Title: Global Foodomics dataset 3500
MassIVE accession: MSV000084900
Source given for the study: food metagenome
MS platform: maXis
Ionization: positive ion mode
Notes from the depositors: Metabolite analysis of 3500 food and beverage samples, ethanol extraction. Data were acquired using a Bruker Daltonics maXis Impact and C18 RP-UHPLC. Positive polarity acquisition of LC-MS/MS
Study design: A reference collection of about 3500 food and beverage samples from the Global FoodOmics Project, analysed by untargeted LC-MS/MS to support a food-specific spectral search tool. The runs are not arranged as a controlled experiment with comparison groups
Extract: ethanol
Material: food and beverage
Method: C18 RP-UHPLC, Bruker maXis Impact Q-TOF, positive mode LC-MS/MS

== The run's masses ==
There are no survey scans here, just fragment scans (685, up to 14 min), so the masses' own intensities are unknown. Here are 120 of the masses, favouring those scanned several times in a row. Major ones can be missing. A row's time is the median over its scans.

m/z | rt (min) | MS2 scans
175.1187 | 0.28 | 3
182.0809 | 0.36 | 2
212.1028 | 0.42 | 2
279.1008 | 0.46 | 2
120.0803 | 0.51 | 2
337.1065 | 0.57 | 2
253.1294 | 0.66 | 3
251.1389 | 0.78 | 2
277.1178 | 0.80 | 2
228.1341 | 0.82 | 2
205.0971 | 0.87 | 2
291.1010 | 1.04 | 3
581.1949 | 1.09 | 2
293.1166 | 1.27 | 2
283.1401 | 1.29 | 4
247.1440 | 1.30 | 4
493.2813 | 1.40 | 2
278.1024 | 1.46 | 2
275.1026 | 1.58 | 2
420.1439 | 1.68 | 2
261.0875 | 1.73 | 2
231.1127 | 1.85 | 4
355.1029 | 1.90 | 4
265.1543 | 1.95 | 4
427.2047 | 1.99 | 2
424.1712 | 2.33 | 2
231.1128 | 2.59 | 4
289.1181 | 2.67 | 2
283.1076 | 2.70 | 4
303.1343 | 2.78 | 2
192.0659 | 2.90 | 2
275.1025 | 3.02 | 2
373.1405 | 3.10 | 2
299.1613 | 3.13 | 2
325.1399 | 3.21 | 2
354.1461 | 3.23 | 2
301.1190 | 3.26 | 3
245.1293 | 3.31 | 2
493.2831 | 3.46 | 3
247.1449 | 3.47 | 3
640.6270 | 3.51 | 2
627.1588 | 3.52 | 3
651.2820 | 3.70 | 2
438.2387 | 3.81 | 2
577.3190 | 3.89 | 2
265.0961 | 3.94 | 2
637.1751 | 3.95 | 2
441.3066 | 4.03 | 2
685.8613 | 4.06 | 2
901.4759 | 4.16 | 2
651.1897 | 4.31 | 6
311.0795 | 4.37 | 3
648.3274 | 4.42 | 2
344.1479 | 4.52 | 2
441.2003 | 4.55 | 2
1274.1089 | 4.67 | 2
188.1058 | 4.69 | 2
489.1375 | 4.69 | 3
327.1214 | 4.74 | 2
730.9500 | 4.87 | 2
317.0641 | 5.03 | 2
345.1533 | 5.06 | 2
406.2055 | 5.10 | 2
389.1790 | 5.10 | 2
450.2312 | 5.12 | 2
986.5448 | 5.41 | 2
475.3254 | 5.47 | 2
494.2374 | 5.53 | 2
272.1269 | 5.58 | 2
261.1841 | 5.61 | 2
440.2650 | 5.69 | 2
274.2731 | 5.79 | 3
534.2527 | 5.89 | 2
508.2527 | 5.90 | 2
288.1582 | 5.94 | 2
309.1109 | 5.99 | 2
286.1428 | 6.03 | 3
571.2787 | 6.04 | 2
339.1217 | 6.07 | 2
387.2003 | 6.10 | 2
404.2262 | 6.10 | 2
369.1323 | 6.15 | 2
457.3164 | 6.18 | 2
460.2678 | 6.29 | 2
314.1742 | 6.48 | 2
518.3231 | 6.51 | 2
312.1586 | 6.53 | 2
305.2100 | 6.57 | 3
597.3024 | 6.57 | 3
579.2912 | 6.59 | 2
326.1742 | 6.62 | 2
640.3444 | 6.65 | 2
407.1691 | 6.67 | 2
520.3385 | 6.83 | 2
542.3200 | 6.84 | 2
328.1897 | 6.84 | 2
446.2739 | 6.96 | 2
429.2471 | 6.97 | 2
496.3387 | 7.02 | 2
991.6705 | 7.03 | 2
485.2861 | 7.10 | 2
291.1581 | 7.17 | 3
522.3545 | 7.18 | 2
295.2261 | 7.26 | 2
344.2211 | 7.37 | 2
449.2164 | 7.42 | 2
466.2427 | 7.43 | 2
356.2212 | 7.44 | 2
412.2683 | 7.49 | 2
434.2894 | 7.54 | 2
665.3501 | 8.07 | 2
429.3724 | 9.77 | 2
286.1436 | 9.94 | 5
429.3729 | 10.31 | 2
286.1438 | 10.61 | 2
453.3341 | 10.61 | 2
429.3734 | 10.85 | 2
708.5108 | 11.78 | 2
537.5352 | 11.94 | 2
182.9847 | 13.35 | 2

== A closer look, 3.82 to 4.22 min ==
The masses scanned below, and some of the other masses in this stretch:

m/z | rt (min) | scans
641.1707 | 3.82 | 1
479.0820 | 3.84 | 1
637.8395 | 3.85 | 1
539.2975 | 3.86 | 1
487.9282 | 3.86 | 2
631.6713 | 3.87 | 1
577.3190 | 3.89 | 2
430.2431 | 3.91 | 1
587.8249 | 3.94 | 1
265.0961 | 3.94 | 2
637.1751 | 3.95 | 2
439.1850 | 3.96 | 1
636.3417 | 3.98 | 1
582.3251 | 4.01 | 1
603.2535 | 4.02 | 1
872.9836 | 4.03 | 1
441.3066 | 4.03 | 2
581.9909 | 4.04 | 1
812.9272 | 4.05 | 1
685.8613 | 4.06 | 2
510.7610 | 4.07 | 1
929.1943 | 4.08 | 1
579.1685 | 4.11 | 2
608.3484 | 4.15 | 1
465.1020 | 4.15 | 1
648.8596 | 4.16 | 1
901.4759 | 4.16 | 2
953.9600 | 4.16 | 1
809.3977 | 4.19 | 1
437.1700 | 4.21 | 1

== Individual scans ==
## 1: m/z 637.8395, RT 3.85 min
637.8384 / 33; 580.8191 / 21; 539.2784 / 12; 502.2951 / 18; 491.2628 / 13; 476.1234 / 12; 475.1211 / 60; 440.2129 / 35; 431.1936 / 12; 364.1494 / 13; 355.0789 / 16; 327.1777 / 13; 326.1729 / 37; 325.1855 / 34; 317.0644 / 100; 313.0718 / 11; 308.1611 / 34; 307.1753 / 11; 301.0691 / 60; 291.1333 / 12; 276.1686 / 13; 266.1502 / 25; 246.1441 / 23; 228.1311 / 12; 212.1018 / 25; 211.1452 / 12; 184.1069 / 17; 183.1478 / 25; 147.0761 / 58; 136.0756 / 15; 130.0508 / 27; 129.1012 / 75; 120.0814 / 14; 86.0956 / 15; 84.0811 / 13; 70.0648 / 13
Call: By mass alone: 86.0956 C5H12N+, 84.0811 C5H10N+, 70.0648 C4H8N+. Often a marker: 86.0956 (leucine or isoleucine immonium); isomers are possible.

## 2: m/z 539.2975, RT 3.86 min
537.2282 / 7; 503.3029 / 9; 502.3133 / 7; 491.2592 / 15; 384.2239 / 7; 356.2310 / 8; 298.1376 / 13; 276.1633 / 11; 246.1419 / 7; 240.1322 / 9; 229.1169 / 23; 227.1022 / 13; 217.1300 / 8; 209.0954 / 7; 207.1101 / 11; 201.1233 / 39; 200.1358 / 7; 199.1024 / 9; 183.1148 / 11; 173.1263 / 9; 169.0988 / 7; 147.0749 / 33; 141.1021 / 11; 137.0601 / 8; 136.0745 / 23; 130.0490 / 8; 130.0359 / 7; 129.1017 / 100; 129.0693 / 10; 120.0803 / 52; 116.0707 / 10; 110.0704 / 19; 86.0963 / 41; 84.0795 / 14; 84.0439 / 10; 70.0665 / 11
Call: By mass alone: 147.0749 C5H11N2O3+, 120.0803 C8H10N+, 116.0707 C5H10NO2+, 86.0963 C5H12N+, 84.0795 C5H10N+. Often a marker: 120.0803 (phenylalanine immonium), 86.0963 (leucine or isoleucine immonium); isomers are possible.

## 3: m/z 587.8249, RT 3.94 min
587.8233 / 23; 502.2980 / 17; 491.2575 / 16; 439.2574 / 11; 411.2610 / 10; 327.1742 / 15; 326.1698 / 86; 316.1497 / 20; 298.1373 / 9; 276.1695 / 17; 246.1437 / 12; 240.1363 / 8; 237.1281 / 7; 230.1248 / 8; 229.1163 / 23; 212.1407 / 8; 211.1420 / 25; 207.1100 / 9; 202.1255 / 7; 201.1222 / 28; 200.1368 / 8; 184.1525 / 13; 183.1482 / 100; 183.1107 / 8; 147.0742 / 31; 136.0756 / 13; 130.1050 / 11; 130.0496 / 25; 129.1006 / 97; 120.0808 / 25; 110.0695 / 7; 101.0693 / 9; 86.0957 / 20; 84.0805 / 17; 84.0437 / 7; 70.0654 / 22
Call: By mass alone: 147.0742 C5H11N2O3+, 120.0808 C8H10N+, 101.0693 C4H9N2O+, 86.0957 C5H12N+, 84.0805 C5H10N+, 70.0654 C4H8N+. Often a marker: 120.0808 (phenylalanine immonium), 86.0957 (leucine or isoleucine immonium), 84.0805 (lysine or pipecolate immonium); isomers are possible.

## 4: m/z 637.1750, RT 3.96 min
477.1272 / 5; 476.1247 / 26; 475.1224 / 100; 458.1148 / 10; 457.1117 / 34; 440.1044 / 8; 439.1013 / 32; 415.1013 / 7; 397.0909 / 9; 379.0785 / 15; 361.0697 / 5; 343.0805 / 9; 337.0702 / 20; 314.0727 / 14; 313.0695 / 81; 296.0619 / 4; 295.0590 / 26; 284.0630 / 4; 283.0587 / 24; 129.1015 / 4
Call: Ion C29H33O16+, likely [M+H]+ of C29H32O16; structure open. Likely class: Flavonoids.
Assigned peaks:
m/z 475.1224 C23H23O11+ (loss of C6H10O5)
m/z 457.1117 C23H21O10+ (loss of C6H12O6)
m/z 439.1013 C23H19O9+ (loss of C6H14O7)
m/z 415.1013 C21H19O9+
m/z 397.0909 C21H17O8+
m/z 379.0785 C21H15O7+
m/z 343.0805 C18H15O7+
m/z 337.0702 C19H13O6+
m/z 313.0695 C17H13O6+
m/z 295.0590 C17H11O5+
m/z 283.0587 C16H11O5+

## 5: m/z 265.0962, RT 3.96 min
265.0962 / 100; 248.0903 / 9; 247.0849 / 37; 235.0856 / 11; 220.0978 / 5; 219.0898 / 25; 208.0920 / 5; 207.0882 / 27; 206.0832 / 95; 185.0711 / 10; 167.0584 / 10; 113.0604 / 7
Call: [M+H]+ of C16H12N2O2, probably Perlolyrine, OCc1ccc(-c2nccc3c2[nH]c2ccccc23)o1.
Assigned peaks:
m/z 265.0962 C16H13N2O2+ precursor
m/z 247.0849 C16H11N2O+ (loss of H2O)
m/z 235.0856 C15H11N2O+ (loss of CH2O)
m/z 219.0898 C15H11N2+ (loss of CH2O2)
m/z 185.0711 C11H9N2O+ (loss of C5H4O)
m/z 167.0584 C11H7N2+ (piece *c1nccc2c1[nH]c1ccccc12)
Candidates for C16H12N2O2 [M+H]+, with the chance of each:
Perlolyrine, OCc1ccc(-c2nccc3c2[nH]c2ccccc23)o1: 0.74
none of these: 0.26

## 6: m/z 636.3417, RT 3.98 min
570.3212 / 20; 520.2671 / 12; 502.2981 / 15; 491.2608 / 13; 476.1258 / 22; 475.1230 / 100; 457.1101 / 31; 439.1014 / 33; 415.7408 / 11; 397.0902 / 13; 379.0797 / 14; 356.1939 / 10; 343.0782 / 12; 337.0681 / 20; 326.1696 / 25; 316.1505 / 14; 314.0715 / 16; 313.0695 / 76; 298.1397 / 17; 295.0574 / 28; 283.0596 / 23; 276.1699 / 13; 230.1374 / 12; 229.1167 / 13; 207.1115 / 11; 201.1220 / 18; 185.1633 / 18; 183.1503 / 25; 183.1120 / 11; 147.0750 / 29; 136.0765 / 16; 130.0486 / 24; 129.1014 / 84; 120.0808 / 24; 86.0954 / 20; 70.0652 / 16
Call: By mass alone: 147.0750 C5H11N2O3+, 120.0808 C8H10N+, 86.0954 C5H12N+, 70.0652 C4H8N+. Often a marker: 120.0808 (phenylalanine immonium), 86.0954 (leucine or isoleucine immonium), 70.0652 (proline immonium); isomers are possible.

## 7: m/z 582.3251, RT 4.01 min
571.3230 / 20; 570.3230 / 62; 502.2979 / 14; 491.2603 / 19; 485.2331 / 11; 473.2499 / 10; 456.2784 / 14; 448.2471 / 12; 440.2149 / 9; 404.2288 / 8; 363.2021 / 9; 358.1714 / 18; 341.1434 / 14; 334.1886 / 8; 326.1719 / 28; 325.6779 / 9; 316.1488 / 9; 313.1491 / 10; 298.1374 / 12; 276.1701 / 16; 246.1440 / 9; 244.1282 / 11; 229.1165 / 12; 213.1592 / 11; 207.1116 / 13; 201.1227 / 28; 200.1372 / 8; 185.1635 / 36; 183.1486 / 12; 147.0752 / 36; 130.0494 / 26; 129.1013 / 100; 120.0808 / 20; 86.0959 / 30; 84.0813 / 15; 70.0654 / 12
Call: Precursor loses C3H9NO2 to 491.2603. By mass alone: 130.0494 C5H8NO3+, 120.0808 C8H10N+, 86.0959 C5H12N+, 84.0813 C5H10N+, 70.0654 C4H8N+. Often a marker: 120.0808 (phenylalanine immonium), 86.0959 (leucine or isoleucine immonium), 84.0813 (lysine or pipecolate immonium); isomers are possible.

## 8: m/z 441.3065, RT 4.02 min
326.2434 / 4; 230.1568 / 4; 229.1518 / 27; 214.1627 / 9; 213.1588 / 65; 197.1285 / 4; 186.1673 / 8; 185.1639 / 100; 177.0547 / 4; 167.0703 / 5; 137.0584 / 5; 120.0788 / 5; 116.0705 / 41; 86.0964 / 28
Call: Ion C22H41N4O5+, likely [M+H]+ of C22H40N4O5; structure open.
Assigned peaks:
m/z 326.2434 C17H32N3O3+ (loss of C5H9NO2)
m/z 229.1518 C11H21N2O3+
m/z 213.1588 C11H21N2O2+
m/z 197.1285 C10H17N2O2+
m/z 185.1639 C10H21N2O+
m/z 177.0547 C10H9O3+
m/z 167.0703 C9H11O3+
m/z 137.0584 C8H9O2+
m/z 120.0788 C8H10N+
m/z 116.0705 C5H10NO2+
m/z 86.0964 C5H12N+

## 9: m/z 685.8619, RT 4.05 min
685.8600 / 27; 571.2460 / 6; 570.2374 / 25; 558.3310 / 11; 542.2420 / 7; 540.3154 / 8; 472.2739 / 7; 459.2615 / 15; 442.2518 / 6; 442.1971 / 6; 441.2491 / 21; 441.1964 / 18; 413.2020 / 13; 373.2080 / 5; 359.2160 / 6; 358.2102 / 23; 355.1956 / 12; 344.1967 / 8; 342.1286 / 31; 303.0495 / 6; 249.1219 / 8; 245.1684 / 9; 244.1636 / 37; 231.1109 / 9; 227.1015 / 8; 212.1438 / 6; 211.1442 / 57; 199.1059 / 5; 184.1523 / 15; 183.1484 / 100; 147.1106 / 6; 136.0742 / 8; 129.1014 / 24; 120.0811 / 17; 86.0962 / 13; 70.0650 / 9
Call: By mass alone: 147.1106 C6H15N2O2+, 120.0811 C8H10N+, 86.0962 C5H12N+, 70.0650 C4H8N+. Often a marker: 120.0811 (phenylalanine immonium); isomers are possible.

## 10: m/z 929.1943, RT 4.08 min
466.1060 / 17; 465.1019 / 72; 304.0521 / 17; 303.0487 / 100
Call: Composition C42H41O24+; not identified further. Likely class: Flavonoids.
Assigned peaks:
m/z 465.1019 C21H21O12+
m/z 303.0487 C15H11O7+

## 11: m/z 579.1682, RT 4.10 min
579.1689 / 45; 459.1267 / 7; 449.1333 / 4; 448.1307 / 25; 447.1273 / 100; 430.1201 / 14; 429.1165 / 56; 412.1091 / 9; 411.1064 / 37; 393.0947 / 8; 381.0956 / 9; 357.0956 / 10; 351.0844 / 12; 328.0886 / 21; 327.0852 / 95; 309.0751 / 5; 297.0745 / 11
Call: Ion C27H31O14+, likely [M+H]+ of C27H30O14; structure open.
Assigned peaks:
m/z 579.1689 C27H31O14+ precursor
m/z 459.1267 C23H23O10+ (loss of C4H8O4)
m/z 447.1273 C22H23O10+ (loss of C5H8O4)
m/z 429.1165 C22H21O9+ (loss of C5H10O5)
m/z 411.1064 C22H19O8+ (loss of C5H12O6)
m/z 381.0956 C21H17O7+ (loss of C6H14O7)
m/z 357.0956 C19H17O7+
m/z 351.0844 C20H15O6+
m/z 327.0852 C18H15O6+
m/z 309.0751 C18H13O5+
m/z 297.0745 C17H13O5+

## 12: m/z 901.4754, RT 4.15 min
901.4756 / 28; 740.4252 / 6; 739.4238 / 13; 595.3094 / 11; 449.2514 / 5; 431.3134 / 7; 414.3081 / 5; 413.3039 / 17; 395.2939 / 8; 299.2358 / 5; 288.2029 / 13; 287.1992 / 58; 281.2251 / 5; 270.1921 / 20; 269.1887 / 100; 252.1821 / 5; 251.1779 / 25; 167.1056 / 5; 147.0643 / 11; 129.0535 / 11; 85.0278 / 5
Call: Composition C45H73O18+; not identified further. Likely class: Steroids and steroid derivatives.
Assigned peaks:
m/z 901.4756 C45H73O18+ precursor
m/z 739.4238 C39H63O13+ (loss of C6H10O5)
m/z 449.2514 C25H37O7+
m/z 431.3134 C27H43O4+
m/z 413.3039 C27H41O3+
m/z 395.2939 C27H39O2+
m/z 299.2358 C21H31O+
m/z 287.1992 C19H27O2+
m/z 281.2251 C21H29+
m/z 269.1887 C19H25O+
m/z 251.1779 C19H23+
m/z 167.1056 C10H15O2+
m/z 147.0643 C6H11O4+
m/z 129.0535 C6H9O3+
m/z 85.0278 C4H5O2+
Candidates, with the chance of each:
CC(CCC1(O)OC2CC3C4CC=C5CC(O)CC(OC6OC(CO)C(O)C(O)C6O)C5(C)C4CCC3(C)C2C1C)COC1OC(CO)C(O)C(O)C1OC1OC(C)C(O)C(O)C1O as [M+H-H2O]+: 0.15
CC(CCC1(O)OC2CC3C4CC=C5CC(O)CC(OC6OC(CO)C(O)C(O)C6OC6OC(C)C(O)C(O)C6O)C5(C)C4CCC3(C)C2C1C)COC1OC(CO)C(O)C(O)C1O as [M+H-H2O]+: 0.09
CC(CCC1(O)OC2CC3C4=CC=C5CC(OC6OC(CO)C(O)C(O)C6OC6OC(C)C(O)C(O)C6O)CCC5(C)C4CCC3(C)C2C1C)COC1OC(CO)C(O)C(O)C1O as [M+H]+: 0.08
CC1CCC2(OC1)OC1CC3C4CC=C5CC(OC6OC(CO)C(O)C(OC7OC(CO)C(O)C(O)C7O)C6OC6OC(C)C(O)C(O)C6O)CC(O)C5(C)C4CCC3(C)C1C2C as [M+H]+: 0.04
CC(CCC1(O)OC2CC3C4CC=C5CC(OC6OC(CO)C(O)C(O)C6OC6OC(C)C(O)C(O)C6O)CC(O)C5(C)C4CCC3(C)C2C1C)COC1OC(CO)C(O)C(O)C1O as [M+H-H2O]+ (in silico): 0.03
none of these: 0.61

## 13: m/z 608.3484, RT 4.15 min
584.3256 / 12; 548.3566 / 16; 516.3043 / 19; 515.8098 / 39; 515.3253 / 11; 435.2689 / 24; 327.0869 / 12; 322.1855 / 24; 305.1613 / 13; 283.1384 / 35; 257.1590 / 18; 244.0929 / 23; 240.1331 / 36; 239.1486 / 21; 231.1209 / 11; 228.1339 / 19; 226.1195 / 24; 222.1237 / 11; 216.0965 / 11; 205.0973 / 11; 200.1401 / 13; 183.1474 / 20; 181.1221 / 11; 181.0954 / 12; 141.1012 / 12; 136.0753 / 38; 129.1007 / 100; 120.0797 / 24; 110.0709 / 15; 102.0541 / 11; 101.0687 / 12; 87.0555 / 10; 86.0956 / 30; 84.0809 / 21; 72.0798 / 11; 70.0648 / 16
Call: By mass alone: 102.0541 C4H8NO2+, 87.0555 C3H7N2O+, 86.0956 C5H12N+, 84.0809 C5H10N+, 72.0798 C4H10N+, 70.0648 C4H8N+. Often a marker: 86.0956 (leucine or isoleucine immonium), 84.0809 (lysine or pipecolate immonium), 70.0648 (proline immonium); isomers are possible.

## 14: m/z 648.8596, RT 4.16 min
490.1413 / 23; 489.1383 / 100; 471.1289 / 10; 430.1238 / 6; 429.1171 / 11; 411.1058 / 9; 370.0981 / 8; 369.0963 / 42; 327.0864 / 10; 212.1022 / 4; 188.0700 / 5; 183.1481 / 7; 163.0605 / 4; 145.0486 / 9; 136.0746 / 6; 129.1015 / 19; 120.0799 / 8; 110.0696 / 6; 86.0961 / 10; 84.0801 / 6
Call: By mass alone: 86.0961 C5H12N+, 84.0801 C5H10N+.

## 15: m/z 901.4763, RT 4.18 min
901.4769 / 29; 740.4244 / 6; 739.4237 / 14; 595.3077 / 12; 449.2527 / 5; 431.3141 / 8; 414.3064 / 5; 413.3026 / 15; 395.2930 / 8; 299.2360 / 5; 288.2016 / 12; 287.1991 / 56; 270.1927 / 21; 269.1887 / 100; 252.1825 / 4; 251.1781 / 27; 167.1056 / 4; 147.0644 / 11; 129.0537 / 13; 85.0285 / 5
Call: Composition C45H73O18+; not identified further. Likely class: Steroids and steroid derivatives.
Assigned peaks:
m/z 901.4769 C45H73O18+ precursor
m/z 739.4237 C39H63O13+ (loss of C6H10O5)
m/z 595.3077 C31H47O11+
m/z 449.2527 C25H37O7+
m/z 431.3141 C27H43O4+
m/z 413.3026 C27H41O3+
m/z 395.2930 C27H39O2+
m/z 299.2360 C21H31O+
m/z 287.1991 C19H27O2+
m/z 269.1887 C19H25O+
m/z 251.1781 C19H23+
m/z 167.1056 C10H15O2+
m/z 147.0644 C6H11O4+
m/z 129.0537 C6H9O3+
m/z 85.0285 C4H5O2+
Candidates, with the chance of each:
CC(CCC1(O)OC2CC3C4CC=C5CC(O)CC(OC6OC(CO)C(O)C(O)C6O)C5(C)C4CCC3(C)C2C1C)COC1OC(CO)C(O)C(O)C1OC1OC(C)C(O)C(O)C1O as [M+H-H2O]+: 0.15
CC(CCC1(O)OC2CC3C4CC=C5CC(O)CC(OC6OC(CO)C(O)C(O)C6OC6OC(C)C(O)C(O)C6O)C5(C)C4CCC3(C)C2C1C)COC1OC(CO)C(O)C(O)C1O as [M+H-H2O]+: 0.09
CC(CCC1(O)OC2CC3C4=CC=C5CC(OC6OC(CO)C(O)C(O)C6OC6OC(C)C(O)C(O)C6O)CCC5(C)C4CCC3(C)C2C1C)COC1OC(CO)C(O)C(O)C1O as [M+H]+: 0.08
CC1CCC2(OC1)OC1CC3C4CC=C5CC(OC6OC(CO)C(O)C(OC7OC(CO)C(O)C(O)C7O)C6OC6OC(C)C(O)C(O)C6O)CC(O)C5(C)C4CCC3(C)C1C2C as [M+H]+: 0.04
CC(CCC1(O)OC2CC3C4CC=C5CC(OC6OC(CO)C(O)C(O)C6OC6OC(C)C(O)C(O)C6O)CC(O)C5(C)C4CCC3(C)C2C1C)COC1OC(CO)C(O)C(O)C1O as [M+H-H2O]+ (in silico): 0.03
none of these: 0.61

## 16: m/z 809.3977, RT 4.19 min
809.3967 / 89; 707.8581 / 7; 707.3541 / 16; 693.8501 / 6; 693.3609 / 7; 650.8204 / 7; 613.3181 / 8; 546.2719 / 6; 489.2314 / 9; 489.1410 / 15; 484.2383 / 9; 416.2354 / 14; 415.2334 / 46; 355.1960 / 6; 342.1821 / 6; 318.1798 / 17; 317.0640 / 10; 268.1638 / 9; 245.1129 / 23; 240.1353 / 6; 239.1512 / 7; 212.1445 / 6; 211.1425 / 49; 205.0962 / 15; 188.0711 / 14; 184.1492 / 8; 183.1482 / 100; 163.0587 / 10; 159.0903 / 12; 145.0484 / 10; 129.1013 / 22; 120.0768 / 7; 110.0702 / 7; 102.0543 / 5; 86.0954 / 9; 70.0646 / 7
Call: By mass alone: 102.0543 C4H8NO2+, 86.0954 C5H12N+, 70.0646 C4H8N+.

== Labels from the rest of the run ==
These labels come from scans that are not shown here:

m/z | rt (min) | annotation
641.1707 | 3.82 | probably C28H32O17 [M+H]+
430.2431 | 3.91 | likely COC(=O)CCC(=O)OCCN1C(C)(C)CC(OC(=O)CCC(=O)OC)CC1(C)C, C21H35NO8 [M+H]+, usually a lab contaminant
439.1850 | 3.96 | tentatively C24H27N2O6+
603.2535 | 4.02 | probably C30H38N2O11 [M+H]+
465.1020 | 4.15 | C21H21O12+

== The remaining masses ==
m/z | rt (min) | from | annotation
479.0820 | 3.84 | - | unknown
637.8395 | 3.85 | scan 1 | unknown
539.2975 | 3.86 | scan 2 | unknown
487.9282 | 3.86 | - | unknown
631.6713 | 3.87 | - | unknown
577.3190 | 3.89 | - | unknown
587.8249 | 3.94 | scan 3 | unknown
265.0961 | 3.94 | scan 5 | likely Perlolyrine, C16H12N2O2 [M+H]+
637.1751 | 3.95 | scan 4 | probably C29H32O16 [M+H]+
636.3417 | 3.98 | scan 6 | unknown
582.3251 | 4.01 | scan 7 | unknown
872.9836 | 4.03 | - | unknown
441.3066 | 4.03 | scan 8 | probably C22H40N4O5 [M+H]+
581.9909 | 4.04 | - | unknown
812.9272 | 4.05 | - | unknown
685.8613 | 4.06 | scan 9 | unknown
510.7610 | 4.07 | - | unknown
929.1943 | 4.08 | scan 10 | C42H41O24+
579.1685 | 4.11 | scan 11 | probably C27H30O14 [M+H]+
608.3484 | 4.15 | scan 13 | unknown
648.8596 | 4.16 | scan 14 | unknown
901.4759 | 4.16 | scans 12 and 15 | C45H73O18+
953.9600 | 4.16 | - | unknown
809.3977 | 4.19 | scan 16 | unknown
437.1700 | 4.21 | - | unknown